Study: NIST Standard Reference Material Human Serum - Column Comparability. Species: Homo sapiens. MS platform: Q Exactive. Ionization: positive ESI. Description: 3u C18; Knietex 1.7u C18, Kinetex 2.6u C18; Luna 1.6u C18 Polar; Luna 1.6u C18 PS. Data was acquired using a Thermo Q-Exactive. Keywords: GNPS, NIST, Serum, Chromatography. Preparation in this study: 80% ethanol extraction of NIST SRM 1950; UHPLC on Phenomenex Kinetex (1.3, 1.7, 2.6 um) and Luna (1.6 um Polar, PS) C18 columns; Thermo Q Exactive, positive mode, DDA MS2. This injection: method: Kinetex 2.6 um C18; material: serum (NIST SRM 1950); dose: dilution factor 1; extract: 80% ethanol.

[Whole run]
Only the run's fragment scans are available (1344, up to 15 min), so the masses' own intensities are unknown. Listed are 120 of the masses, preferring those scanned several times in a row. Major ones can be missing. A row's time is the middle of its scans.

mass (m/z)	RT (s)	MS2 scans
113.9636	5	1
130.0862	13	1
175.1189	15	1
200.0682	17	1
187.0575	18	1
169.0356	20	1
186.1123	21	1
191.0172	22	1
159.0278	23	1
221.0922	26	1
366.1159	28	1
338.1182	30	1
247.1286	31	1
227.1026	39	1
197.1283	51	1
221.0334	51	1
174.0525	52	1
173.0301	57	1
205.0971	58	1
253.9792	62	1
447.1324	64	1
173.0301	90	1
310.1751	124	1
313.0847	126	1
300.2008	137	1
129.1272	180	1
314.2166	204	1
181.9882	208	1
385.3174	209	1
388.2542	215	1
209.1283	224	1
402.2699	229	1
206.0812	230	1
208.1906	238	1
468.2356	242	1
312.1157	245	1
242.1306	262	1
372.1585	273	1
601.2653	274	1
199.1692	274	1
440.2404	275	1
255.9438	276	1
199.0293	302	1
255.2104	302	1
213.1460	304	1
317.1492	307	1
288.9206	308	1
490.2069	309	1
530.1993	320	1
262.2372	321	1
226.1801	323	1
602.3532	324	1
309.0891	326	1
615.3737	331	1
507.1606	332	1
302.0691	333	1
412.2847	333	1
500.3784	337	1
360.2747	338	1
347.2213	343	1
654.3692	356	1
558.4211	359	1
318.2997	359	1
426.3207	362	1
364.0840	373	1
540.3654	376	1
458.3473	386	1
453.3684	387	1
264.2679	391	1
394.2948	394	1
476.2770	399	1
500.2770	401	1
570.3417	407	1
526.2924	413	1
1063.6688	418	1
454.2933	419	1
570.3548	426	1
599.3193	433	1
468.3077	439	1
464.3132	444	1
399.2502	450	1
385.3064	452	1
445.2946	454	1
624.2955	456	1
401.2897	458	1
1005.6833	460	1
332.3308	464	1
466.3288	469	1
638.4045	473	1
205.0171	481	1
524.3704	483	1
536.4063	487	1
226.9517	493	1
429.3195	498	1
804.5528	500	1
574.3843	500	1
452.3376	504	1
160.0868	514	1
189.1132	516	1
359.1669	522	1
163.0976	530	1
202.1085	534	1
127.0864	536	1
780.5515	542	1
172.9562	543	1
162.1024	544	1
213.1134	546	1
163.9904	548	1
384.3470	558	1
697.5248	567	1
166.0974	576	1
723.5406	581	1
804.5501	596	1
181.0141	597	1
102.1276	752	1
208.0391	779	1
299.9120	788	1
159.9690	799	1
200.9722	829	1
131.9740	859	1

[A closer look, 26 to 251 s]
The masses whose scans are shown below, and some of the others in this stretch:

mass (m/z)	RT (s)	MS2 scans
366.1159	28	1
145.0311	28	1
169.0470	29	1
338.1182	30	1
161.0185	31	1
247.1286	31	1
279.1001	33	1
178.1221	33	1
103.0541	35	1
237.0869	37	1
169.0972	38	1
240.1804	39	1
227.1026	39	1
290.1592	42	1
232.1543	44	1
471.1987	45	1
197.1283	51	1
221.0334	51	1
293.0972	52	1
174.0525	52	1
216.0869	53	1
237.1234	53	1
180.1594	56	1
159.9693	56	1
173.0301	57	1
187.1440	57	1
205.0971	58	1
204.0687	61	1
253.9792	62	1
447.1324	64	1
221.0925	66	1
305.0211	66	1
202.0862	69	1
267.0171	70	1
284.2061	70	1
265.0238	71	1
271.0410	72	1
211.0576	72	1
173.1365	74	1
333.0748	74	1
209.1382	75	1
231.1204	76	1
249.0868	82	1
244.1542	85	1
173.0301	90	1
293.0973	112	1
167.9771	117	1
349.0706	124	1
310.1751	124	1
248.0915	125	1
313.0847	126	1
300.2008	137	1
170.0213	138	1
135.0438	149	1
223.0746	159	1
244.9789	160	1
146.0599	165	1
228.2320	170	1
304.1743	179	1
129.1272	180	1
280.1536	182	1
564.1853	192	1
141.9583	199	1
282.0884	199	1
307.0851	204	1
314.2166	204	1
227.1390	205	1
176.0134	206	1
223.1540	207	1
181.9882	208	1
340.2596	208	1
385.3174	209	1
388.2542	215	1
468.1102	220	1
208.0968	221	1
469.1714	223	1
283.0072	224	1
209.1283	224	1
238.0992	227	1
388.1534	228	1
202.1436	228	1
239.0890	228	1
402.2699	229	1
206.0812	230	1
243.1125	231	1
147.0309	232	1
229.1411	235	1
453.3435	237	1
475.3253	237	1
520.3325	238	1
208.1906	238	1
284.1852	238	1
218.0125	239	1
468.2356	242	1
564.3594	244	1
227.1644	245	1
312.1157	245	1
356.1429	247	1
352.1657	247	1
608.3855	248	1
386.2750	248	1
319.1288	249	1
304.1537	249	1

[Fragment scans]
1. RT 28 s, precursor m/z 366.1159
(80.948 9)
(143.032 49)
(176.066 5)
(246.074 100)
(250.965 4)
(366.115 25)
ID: Ion formula probably C15H21NNaO8+. Estimated probability 0.73.
Peak assignments:
  143.032 C4H8NaO4+
  246.074 C11H13NNaO4+ loss of C4H8O4
  366.115 precursor

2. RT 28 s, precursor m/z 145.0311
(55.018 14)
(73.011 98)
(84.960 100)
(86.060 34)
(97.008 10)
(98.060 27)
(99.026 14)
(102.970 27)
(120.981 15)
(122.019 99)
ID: Ion formula probably C6H9O2S+. The call may need more than this one scan. Much of the strong signal is not assigned to this ion.

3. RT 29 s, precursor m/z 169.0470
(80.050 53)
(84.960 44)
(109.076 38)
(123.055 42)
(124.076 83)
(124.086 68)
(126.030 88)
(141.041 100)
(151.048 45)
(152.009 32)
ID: Ion formula probably C6H10NaO4+. The call may need more than this one scan.

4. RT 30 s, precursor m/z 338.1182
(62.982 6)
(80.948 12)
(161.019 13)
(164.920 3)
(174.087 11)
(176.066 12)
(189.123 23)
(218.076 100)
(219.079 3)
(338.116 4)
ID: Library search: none. No formula scored well. Neutral losses: C6H10O5 to 176.066. Low-mass fragments fit 174.087 C6H12N3O3+.

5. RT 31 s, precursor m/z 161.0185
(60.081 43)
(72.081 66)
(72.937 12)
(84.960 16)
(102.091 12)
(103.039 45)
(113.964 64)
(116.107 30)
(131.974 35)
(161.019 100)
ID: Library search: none. No formula scored well.

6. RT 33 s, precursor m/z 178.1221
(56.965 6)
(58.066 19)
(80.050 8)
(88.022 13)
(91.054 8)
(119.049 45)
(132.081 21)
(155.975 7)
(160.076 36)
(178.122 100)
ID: Ion formula probably C11H16NO+. Estimated probability 0.59.
Peak assignments:
  58.066 C3H8N+ loss of C8H8O
  80.050 C5H6N+ loss of C6H10O
  91.054 C7H7+ loss of C4H9NO
  119.049 C8H7O+ loss of C3H9N
  132.081 C9H10N+ loss of C2H6O
  178.122 precursor
Possible structures for C11H16NO [M]+ (probability):
  (2-formylphenyl)methyl-trimethylazanium, C[N+](C)(C)Cc1ccccc1C=O: 0.23
  trimethyl(phenacyl)azanium, C[N+](C)(C)CC(=O)c1ccccc1: 0.07
  not listed: 0.70

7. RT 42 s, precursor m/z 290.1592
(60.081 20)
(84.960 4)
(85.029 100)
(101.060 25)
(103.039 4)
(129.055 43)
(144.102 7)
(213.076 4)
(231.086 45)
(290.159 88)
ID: Tentatively the lipid CAR 6:1;O2 (C13H23NO6, [M+H]+). Estimated probability 0.72.
Peak assignments:
  60.081 C3H10N+
  85.029 C4H5O2+
  101.060 C5H9O2+ loss of C8H15NO4
  103.039 C4H7O3+ loss of C9H17NO3
  129.055 C6H9O3+ loss of C7H15NO3
  144.102 C7H14NO2+ loss of C6H10O4
  231.086 C10H15O6+ loss of C3H9N
  290.159 precursor

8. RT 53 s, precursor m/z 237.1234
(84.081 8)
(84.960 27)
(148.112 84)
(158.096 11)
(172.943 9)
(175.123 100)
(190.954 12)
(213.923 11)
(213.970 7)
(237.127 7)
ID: Ion formula probably C12H17N2O3+. This ion alone may not settle the call. Estimated probability 0.75.
Peak assignments:
  84.081 C5H10N+ loss of C7H7NO3
  148.112 C10H14N+ loss of C2H3NO3
  158.096 C11H12N+ loss of CH5NO3
  175.123 C11H15N2+ loss of CH2O3

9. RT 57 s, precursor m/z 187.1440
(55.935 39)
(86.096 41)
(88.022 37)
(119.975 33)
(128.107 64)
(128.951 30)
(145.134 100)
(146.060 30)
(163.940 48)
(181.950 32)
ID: The ion is C9H19N2O2+. This scan alone may not settle the call. Much of the strong signal is not assigned to this ion.

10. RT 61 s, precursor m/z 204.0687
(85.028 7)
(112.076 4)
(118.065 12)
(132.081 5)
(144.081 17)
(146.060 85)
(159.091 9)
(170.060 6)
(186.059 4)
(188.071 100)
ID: Likely calcium adduct ion: CaC10H14NO+. Estimated probability 0.51.

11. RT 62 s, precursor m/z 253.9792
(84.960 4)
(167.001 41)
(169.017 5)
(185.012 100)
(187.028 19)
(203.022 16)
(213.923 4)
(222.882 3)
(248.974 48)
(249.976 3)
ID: Reads as metal adduct ion. Estimated probability 0.53.

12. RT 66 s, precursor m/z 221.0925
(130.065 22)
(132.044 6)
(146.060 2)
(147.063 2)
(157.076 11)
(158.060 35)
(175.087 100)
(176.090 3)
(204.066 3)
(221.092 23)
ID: [M+H]+ of C11H12N2O3; best candidate, uncertain: Oxindolylalanine, NC(CC1C(=O)Nc2ccccc21)C(=O)O. Estimated probability 0.64.
Peak assignments:
  130.065 C9H8N+ loss of C2H5NO3
  132.044 C8H6NO+ loss of C3H7NO2
  157.076 C10H9N2+ loss of CH2O2 + H2O
  158.060 C10H8NO+ loss of CH5NO2
  175.087 C10H11N2O+ loss of CH2O2
  221.092 precursor
Possible structures for C11H12N2O3 [M+H]+ (probability):
  Oxindolylalanine, NC(CC1C(=O)Nc2ccccc21)C(=O)O: 0.64
  O=C(O)C1CC2c3ccccc3NOC2N1: 0.04
  2-(3-amino-2-oxo-3,4-dihydro-1H-quinolin-4-yl)acetic acid, NC1C(=O)Nc2ccccc2C1CC(=O)O: 0.04
  O=C(O)C1CC2(O)c3ccccc3NC2N1: 0.03
  not listed: 0.25

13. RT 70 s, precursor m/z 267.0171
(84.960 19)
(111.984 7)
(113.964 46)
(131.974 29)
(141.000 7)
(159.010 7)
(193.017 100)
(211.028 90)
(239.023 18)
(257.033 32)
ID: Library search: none. No formula scored well. Neutral losses: CO to 239.023, C2H2O3 to 193.017.

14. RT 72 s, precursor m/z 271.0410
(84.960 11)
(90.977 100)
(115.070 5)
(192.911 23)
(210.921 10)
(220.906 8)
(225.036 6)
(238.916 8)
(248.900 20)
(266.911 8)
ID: Reads as inorganic or metal-containing ion. Estimated probability 0.80.

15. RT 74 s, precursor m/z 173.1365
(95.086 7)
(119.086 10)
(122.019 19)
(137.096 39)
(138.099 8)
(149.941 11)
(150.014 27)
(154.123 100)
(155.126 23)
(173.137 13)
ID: Likely gabapentin, NCC1(CC(=O)O)CCCCC1 (C9H17NO2, [M+H]+). Estimated probability 0.89. Likely class: Carboxylic acids and derivatives. What was isolated is the M+1 isotope of that ion.

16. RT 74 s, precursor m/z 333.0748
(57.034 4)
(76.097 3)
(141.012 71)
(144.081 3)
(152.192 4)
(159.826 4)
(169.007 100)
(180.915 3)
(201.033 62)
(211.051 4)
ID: Likely COC(=O)Cc1cn(C2OC(CO)C(O)C2O)c(=S)[nH]c1=O (C12H16N2O7S, [M+H]+). Estimated probability 0.73. Likely class: Pyrimidine nucleosides.
Peak assignments:
  141.012 C5H5N2OS+ loss of C7H12O6
  169.007 C6H5N2O2S+ loss of C6H12O5
  201.033 C7H9N2O3S+ (piece *n1cc(CC(=O)OC)c(=O)[nH]c1=S)
Possible structures (probability):
  COC(=O)Cc1cn(C2OC(CO)C(O)C2O)c(=S)[nH]c1=O as [M+H]+: 0.73
  COC(=O)CSc1[nH]c(=O)cc[n+]1C1OC(CO)C(O)C1O as [M+H]+: 0.04
  not listed: 0.23

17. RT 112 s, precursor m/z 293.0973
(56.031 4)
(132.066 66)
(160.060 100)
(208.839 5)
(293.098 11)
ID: [M+H]+ of C10H16N2O8; best candidate, uncertain: EDTA, O=C(O)CN(CCN(CC(=O)O)CC(=O)O)CC(=O)O. Estimated probability 0.61.
Peak assignments:
  132.066 C5H10NO3+ loss of C5H7NO5
  160.060 C6H10NO4+ loss of C4H7NO4
  293.098 precursor
Possible structures for C10H16N2O8 [M+H]+ (probability):
  EDTA, O=C(O)CN(CCN(CC(=O)O)CC(=O)O)CC(=O)O: 0.61
  not listed: 0.39

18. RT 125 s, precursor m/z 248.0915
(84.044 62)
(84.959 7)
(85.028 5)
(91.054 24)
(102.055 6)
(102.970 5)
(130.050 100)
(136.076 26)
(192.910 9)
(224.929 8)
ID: [M+H-H2O]+ of C13H15NO5; a weak lead is N-Phenylacetylglutamic acid, O=C(O)CCC(NC(=O)Cc1ccccc1)C(=O)O or something close to it. Estimated probability 0.61. Likely class: Carboxylic acids and derivatives.
Peak assignments:
  84.044 C4H6NO+ loss of C9H8O3
  85.028 C4H5O2+ loss of C9H9NO2
  91.054 C7H7+ loss of C6H7NO4
  102.055 C4H8NO2+ loss of C9H6O2
  130.050 C5H8NO3+ loss of C8H6O
  136.076 C8H10NO+ loss of C5H4O3
Possible structures for C13H15NO5 [M+H-H2O]+ (probability):
  N-Phenylacetylglutamic acid, O=C(O)CCC(NC(=O)Cc1ccccc1)C(=O)O: 0.22
  not listed: 0.78

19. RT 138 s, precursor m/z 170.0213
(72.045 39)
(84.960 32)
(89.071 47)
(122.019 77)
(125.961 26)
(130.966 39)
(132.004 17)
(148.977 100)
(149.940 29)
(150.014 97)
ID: Reads as inorganic or metal-containing ion. Estimated probability 0.80.

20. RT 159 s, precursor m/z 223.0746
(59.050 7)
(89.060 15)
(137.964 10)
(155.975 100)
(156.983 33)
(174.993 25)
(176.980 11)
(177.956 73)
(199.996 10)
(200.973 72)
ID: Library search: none. No formula scored well. Low-mass fragments fit 89.060 C4H9O2+, 59.050 C3H7O+.

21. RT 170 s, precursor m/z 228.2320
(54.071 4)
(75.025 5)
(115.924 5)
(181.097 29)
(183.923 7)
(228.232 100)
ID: Reads as inorganic or metal-containing ion. This scan alone may not settle the call. Estimated probability 0.78.

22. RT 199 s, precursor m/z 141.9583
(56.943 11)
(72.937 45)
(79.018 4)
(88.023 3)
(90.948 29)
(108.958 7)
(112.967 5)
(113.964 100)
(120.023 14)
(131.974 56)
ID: Reads as inorganic or metal-containing ion. Estimated probability 0.80.

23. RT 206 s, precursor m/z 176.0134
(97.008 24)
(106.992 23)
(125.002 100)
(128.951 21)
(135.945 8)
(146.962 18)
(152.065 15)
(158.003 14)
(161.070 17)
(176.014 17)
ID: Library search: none. No formula scored well. Neutral losses: H2O to 158.003.

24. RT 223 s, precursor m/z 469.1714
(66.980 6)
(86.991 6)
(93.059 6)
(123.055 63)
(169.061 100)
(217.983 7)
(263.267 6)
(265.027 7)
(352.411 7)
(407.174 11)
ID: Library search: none. No formula scored well. Low-mass fragments fit 169.061 C7H9N2O3+, 123.055 C6H7N2O+.

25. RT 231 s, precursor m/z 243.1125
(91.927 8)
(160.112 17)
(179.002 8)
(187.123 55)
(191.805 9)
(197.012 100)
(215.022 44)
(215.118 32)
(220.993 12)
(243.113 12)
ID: Ion formula probably C14H15N2O2+. Much of the strong signal is not assigned to this ion.

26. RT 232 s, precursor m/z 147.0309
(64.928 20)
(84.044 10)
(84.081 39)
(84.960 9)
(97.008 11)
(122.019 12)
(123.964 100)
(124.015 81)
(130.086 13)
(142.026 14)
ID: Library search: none. No formula scored well. Low-mass fragments fit 84.044 C4H6NO+.

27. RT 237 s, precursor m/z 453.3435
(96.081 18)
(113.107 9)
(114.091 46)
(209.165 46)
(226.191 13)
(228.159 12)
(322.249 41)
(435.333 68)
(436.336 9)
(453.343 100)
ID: The ion is C24H45N4O4+. Estimated probability 0.99.
Peak assignments:
  96.081 C6H10N+
  113.107 C6H13N2+
  114.091 C6H12NO+
  209.165 C12H21N2O+
  226.191 C12H24N3O+
  228.159 C12H22NO3+
  322.249 C18H32N3O2+ loss of C6H13NO2
  435.333 C24H43N4O3+ loss of H2O
  453.343 precursor

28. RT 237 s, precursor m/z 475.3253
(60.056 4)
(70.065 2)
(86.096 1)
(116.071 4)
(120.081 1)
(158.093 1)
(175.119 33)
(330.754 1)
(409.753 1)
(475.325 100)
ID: Likely O=C1CCCCCNC(=O)CCCCCNC(=O)CCCCCNC(=O)CCCCCN1 (C24H44N4O4, [M+Na]+). This ion alone may not settle the call. Estimated probability 0.73.
Peak assignments:
  70.065 C4H8N+
  116.071 C5H10NO2+
  120.081 C8H10N+
  158.093 C6H12N3O2+
  175.119 C6H15N4O2+
  475.325 precursor

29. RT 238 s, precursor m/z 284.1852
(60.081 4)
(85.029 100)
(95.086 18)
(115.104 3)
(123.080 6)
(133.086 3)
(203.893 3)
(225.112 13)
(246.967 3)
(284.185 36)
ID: Lipid: CAR 8:2 (C15H25NO4, [M+H]+).
Peak assignments:
  60.081 C3H10N+
  85.029 C4H5O2+ loss of C11H21NO2
  95.086 C7H11+ loss of C8H15NO4
  123.080 C8H11O+ loss of C7H15NO3
  225.112 C12H17O4+ loss of C3H9N
  284.185 precursor

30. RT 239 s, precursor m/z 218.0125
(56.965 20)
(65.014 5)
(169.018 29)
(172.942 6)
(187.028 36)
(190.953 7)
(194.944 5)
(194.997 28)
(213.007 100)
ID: Reads as metal adduct ion. Estimated probability 0.81.

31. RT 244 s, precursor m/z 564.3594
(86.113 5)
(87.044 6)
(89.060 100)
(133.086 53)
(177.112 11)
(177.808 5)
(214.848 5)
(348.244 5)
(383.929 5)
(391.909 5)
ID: [M+NH4]+ of C24H50O13: dodecaethylene glycol, OCCOCCOCCOCCOCCOCCOCCOCCOCCOCCOCCOCCO. Estimated probability 0.95. Likely class: Organooxygen compounds.
Peak assignments:
  87.044 C4H7O2+
  89.060 C4H9O2+ (piece *CCOCCO)
  133.086 C6H13O3+ (piece *CCOCCOCCO)
  177.112 C8H17O4+ (piece *CCOCCOCCOCCO)
Possible structures for C24H50O13 [M+NH4]+ (probability):
  dodecaethylene glycol, OCCOCCOCCOCCOCCOCCOCCOCCOCCOCCOCCOCCO: 0.95
  not listed: 0.05

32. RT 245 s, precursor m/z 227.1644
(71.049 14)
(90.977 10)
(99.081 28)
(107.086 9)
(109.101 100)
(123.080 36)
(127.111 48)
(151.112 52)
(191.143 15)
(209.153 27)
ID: The ion is C13H23O3+. Estimated probability 1.00.
Peak assignments:
  71.049 C4H7O+ loss of C9H16O2
  99.081 C6H11O+ loss of C7H12O2
  107.086 C8H11+ loss of C5H12O3
  109.101 C8H13+ loss of C5H10O3
  123.080 C8H11O+ loss of C5H12O2
  127.111 C8H15O+ loss of C5H8O2
  151.112 C10H15O+ loss of C3H8O2
  191.143 C13H19O+ loss of 2 H2O
  209.153 C13H21O2+ loss of H2O

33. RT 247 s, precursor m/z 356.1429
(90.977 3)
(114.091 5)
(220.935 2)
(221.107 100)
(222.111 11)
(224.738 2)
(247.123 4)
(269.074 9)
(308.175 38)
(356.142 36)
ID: C19H22N3O2S+; most likely C19H21N3O2S as [M+H]+. No structure assigned. Estimated probability 0.98.
Peak assignments:
  114.091 C6H12NO+
  221.107 C15H13N2+ loss of C4H9NO2S
  247.123 C17H15N2+ loss of C2H7NO2S
  269.074 C15H13N2OS+ loss of C4H9NO
  308.175 C19H22N3O+ loss of OS
  356.142 precursor
Possible structures for C19H21N3O2S [M+H]+ (probability):
  O=S1c2ccccc2N=C(N2CCN(CCO)CC2)c2ccccc21 (in silico): 0.22
  not listed: 0.78

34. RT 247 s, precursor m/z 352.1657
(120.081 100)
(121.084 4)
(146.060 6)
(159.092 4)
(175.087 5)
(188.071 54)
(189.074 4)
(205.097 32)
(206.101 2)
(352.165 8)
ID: H-phe-trp-oh, C20H21N3O3, [M+H]+, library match (level 2). SMILES NC(Cc1ccccc1)C(=O)NC(Cc1c[nH]c2ccccc12)C(=O)O.
Peak assignments:
  120.081 C8H10N+ phenylalanine immonium
  146.060 C9H8NO+
  159.092 C10H11N2+ tryptophan immonium
  175.087 C10H11N2O+ loss of C10H11NO2
  188.071 C11H10NO2+ (piece *C(Cc1c[nH]c2ccccc12)C(=O)O)
  205.097 C11H13N2O2+ (piece *NC(Cc1c[nH]c2ccccc12)C(=O)O)
  352.165 precursor

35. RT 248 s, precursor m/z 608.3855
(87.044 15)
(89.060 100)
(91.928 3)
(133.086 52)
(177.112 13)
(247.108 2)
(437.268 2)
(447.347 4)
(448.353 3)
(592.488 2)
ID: [M+NH4]+ of C26H54O14: HO-PEG13-OH, OCCOCCOCCOCCOCCOCCOCCOCCOCCOCCOCCOCCOCCO. Estimated probability 0.96.
Peak assignments:
  87.044 C4H7O2+
  89.060 C4H9O2+ (piece *CCOCCO)
  133.086 C6H13O3+ (piece *CCOCCOCCO)
  177.112 C8H17O4+ (piece *CCOCCOCCOCCO)
Possible structures for C26H54O14 [M+NH4]+ (probability):
  HO-PEG13-OH, OCCOCCOCCOCCOCCOCCOCCOCCOCCOCCOCCOCCOCCO: 0.96
  not listed: 0.04

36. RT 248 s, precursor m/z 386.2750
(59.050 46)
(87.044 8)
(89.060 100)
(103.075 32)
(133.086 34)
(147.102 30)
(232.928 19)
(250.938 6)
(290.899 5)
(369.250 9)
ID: C17H40NO8+; most likely C17H36O8 as [M+NH4]+. No structure assigned. Estimated probability 0.98. Likely class: Organooxygen compounds.
Peak assignments:
  59.050 C3H7O+
  87.044 C4H7O2+
  89.060 C4H9O2+
  103.075 C5H11O2+
  133.086 C6H13O3+
  147.102 C7H15O3+

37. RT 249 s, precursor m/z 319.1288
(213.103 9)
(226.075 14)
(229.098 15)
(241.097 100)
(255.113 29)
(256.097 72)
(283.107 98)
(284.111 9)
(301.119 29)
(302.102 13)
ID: C16H19N2O5+; most likely C16H18N2O5 as [M+H]+. No structure assigned. Estimated probability 0.98.
Peak assignments:
  229.098 C13H13N2O2+ loss of C3H6O3
  241.097 C14H13N2O2+ loss of C2H6O3
  255.113 C15H15N2O2+ loss of CH2O2 + H2O
  256.097 C15H14NO3+ loss of CH5NO2
  283.107 C16H15N2O3+ loss of 2 H2O
  301.119 C16H17N2O4+ loss of H2O
  302.102 C16H16NO5+ loss of NH3
Possible structures for C16H18N2O5 [M+H]+ (probability):
  C=CC1=C(C)C(=O)NC1(O)C=C1NC(=O)C(CCC(=O)O)=C1C: 0.19
  C=CC1=C(C)C(=O)NC1=CC1(O)NC(=O)C(CCC(=O)O)=C1C: 0.08
  C=CC1=C(C)C(O)(C=C2NC(=O)C(CCC(=O)O)=C2C)NC1=O: 0.06
  not listed: 0.67

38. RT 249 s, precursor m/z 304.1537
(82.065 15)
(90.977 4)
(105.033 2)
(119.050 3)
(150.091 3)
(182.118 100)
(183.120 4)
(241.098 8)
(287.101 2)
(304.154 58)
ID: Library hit: Cocaine; C17H21NO4; [M+H]+; COC(=O)C1C(OC(=O)c2ccccc2)CC2CCC1N2C.
Peak assignments:
  82.065 C5H8N+
  105.033 C7H5O+ benzoyl
  119.050 C8H7O+ loss of C9H15NO3
  150.091 C9H12NO+ loss of C8H10O3
  182.118 C10H16NO2+ (piece *C1CC2CCC(C1C(=O)OC)N2C)
  304.154 precursor

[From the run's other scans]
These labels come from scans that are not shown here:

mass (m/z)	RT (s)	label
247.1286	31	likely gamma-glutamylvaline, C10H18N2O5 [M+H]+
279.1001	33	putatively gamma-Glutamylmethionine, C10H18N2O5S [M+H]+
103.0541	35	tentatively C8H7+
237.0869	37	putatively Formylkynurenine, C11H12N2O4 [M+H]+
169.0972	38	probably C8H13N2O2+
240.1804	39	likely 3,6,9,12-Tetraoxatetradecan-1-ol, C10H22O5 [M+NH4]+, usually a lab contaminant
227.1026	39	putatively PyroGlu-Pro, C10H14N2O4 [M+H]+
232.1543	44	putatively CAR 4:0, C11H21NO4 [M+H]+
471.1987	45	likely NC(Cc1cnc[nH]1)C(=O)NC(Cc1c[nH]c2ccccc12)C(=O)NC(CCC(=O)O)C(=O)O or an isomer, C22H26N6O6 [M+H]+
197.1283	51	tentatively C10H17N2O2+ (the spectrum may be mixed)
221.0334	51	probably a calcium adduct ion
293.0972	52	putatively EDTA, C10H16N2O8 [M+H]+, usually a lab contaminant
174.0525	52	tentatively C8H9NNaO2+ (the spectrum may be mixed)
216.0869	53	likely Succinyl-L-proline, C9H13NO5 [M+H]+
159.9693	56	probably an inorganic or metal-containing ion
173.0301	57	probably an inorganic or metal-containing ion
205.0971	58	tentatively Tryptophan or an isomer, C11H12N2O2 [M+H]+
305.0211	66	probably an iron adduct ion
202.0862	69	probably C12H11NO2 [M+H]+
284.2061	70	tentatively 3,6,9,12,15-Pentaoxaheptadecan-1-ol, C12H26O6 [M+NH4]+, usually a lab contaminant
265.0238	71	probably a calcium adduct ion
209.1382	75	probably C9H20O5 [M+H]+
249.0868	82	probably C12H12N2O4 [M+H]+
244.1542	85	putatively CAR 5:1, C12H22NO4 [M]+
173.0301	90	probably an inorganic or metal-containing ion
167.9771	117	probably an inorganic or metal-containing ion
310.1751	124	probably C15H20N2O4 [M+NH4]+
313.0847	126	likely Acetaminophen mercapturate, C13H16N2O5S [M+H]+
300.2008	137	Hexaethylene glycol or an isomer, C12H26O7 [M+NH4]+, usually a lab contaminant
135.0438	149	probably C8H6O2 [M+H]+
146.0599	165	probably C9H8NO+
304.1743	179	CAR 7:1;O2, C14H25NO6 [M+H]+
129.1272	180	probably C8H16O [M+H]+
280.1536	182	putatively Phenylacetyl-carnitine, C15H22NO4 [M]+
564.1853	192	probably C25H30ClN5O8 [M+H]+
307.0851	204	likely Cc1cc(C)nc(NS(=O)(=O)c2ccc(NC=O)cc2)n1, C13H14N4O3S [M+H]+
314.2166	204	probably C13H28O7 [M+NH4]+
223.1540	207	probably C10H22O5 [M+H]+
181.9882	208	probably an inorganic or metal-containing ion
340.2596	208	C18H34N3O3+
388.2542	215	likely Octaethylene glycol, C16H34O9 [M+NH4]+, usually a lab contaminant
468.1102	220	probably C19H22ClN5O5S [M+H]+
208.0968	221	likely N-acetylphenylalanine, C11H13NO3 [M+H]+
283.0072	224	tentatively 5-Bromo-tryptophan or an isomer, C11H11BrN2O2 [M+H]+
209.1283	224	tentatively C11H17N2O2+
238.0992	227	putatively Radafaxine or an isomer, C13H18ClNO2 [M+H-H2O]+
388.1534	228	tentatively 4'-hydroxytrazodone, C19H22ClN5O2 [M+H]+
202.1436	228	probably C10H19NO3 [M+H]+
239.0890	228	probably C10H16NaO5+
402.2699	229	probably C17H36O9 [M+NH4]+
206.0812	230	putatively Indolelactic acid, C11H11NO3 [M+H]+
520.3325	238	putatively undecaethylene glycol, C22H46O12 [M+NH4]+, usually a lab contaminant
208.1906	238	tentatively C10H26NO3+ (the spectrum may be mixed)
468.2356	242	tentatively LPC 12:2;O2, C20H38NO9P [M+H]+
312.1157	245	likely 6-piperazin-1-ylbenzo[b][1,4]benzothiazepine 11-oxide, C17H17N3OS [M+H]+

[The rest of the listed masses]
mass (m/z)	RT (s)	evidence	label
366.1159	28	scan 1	tentatively C15H21NNaO8+
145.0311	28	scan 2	tentatively C6H9O2S+ (the spectrum may be mixed)
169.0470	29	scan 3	tentatively C6H10NaO4+
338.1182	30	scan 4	unassigned
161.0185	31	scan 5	unassigned
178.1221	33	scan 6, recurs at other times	tentatively C11H16NO+ (perhaps background, or a peak's tail)
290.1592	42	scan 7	tentatively CAR 6:1;O2, C13H23NO6 [M+H]+
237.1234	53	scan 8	tentatively C12H17N2O3+
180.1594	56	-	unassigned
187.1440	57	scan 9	probably C9H19N2O2+ (the spectrum may be mixed)
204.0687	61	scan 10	probably a calcium adduct ion
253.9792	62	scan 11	probably a metal adduct ion
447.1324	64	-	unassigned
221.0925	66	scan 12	tentatively Oxindolylalanine, C11H12N2O3 [M+H]+
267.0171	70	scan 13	unassigned
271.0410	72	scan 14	probably an inorganic or metal-containing ion
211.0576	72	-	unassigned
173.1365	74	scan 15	perhaps an isotope peak of C9H18NO2+
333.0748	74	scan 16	likely COC(=O)Cc1cn(C2OC(CO)C(O)C2O)c(=S)[nH]c1=O, C12H16N2O7S [M+H]+
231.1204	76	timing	probably [M+Na]+ of the molecule that gives 209.1382 (C9H20O5)
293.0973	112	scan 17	tentatively EDTA, C10H16N2O8 [M+H]+, usually a lab contaminant
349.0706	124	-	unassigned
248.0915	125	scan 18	tentatively N-Phenylacetylglutamic acid or an isomer, C13H15NO5 [M+H-H2O]+
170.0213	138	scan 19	probably an inorganic or metal-containing ion
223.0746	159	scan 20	unassigned
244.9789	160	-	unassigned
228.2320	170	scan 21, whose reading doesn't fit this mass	unassigned
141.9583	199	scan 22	probably an inorganic or metal-containing ion
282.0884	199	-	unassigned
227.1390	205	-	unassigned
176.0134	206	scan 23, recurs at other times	unassigned (perhaps background, or a peak's tail)
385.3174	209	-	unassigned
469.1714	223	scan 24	unassigned
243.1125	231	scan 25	tentatively C14H15N2O2+ (the spectrum may be mixed)
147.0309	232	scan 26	unassigned
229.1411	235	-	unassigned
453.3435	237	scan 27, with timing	probably [M+H]+ of the molecule that gives 475.3253 (likely O=C1CCCCCNC(=O)CCCCCNC(=O)CCCCCNC(=O)CCCCCN1), usually a lab contaminant
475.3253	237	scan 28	likely O=C1CCCCCNC(=O)CCCCCNC(=O)CCCCCNC(=O)CCCCCN1, C24H44N4O4 [M+Na]+, usually a lab contaminant
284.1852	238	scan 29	CAR 8:2, C15H25NO4 [M+H]+
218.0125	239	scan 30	probably a metal adduct ion
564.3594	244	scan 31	dodecaethylene glycol, C24H50O13 [M+NH4]+, usually a lab contaminant
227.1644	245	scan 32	C13H23O3+
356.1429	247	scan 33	probably C19H21N3O2S [M+H]+
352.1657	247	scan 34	putatively H-phe-trp-oh, C20H21N3O3 [M+H]+
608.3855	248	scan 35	HO-PEG13-OH, C26H54O14 [M+NH4]+, usually a lab contaminant
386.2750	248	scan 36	probably C17H36O8 [M+NH4]+
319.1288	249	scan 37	probably C16H18N2O5 [M+H]+
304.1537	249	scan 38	putatively Cocaine, C17H21NO4 [M+H]+

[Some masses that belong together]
- At 75 s, 2 masses probably come from one molecule, C9H20O5: 209.1382 [M+H]+ and 231.1204 [M+Na]+.
- At 237 s, 2 masses probably come from one molecule, likely O=C1CCCCCNC(=O)CCCCCNC(=O)CCCCCNC(=O)CCCCCN1 (C24H44N4O4), usually a lab contaminant: 475.3253 [M+Na]+ and 453.3435 [M+H]+.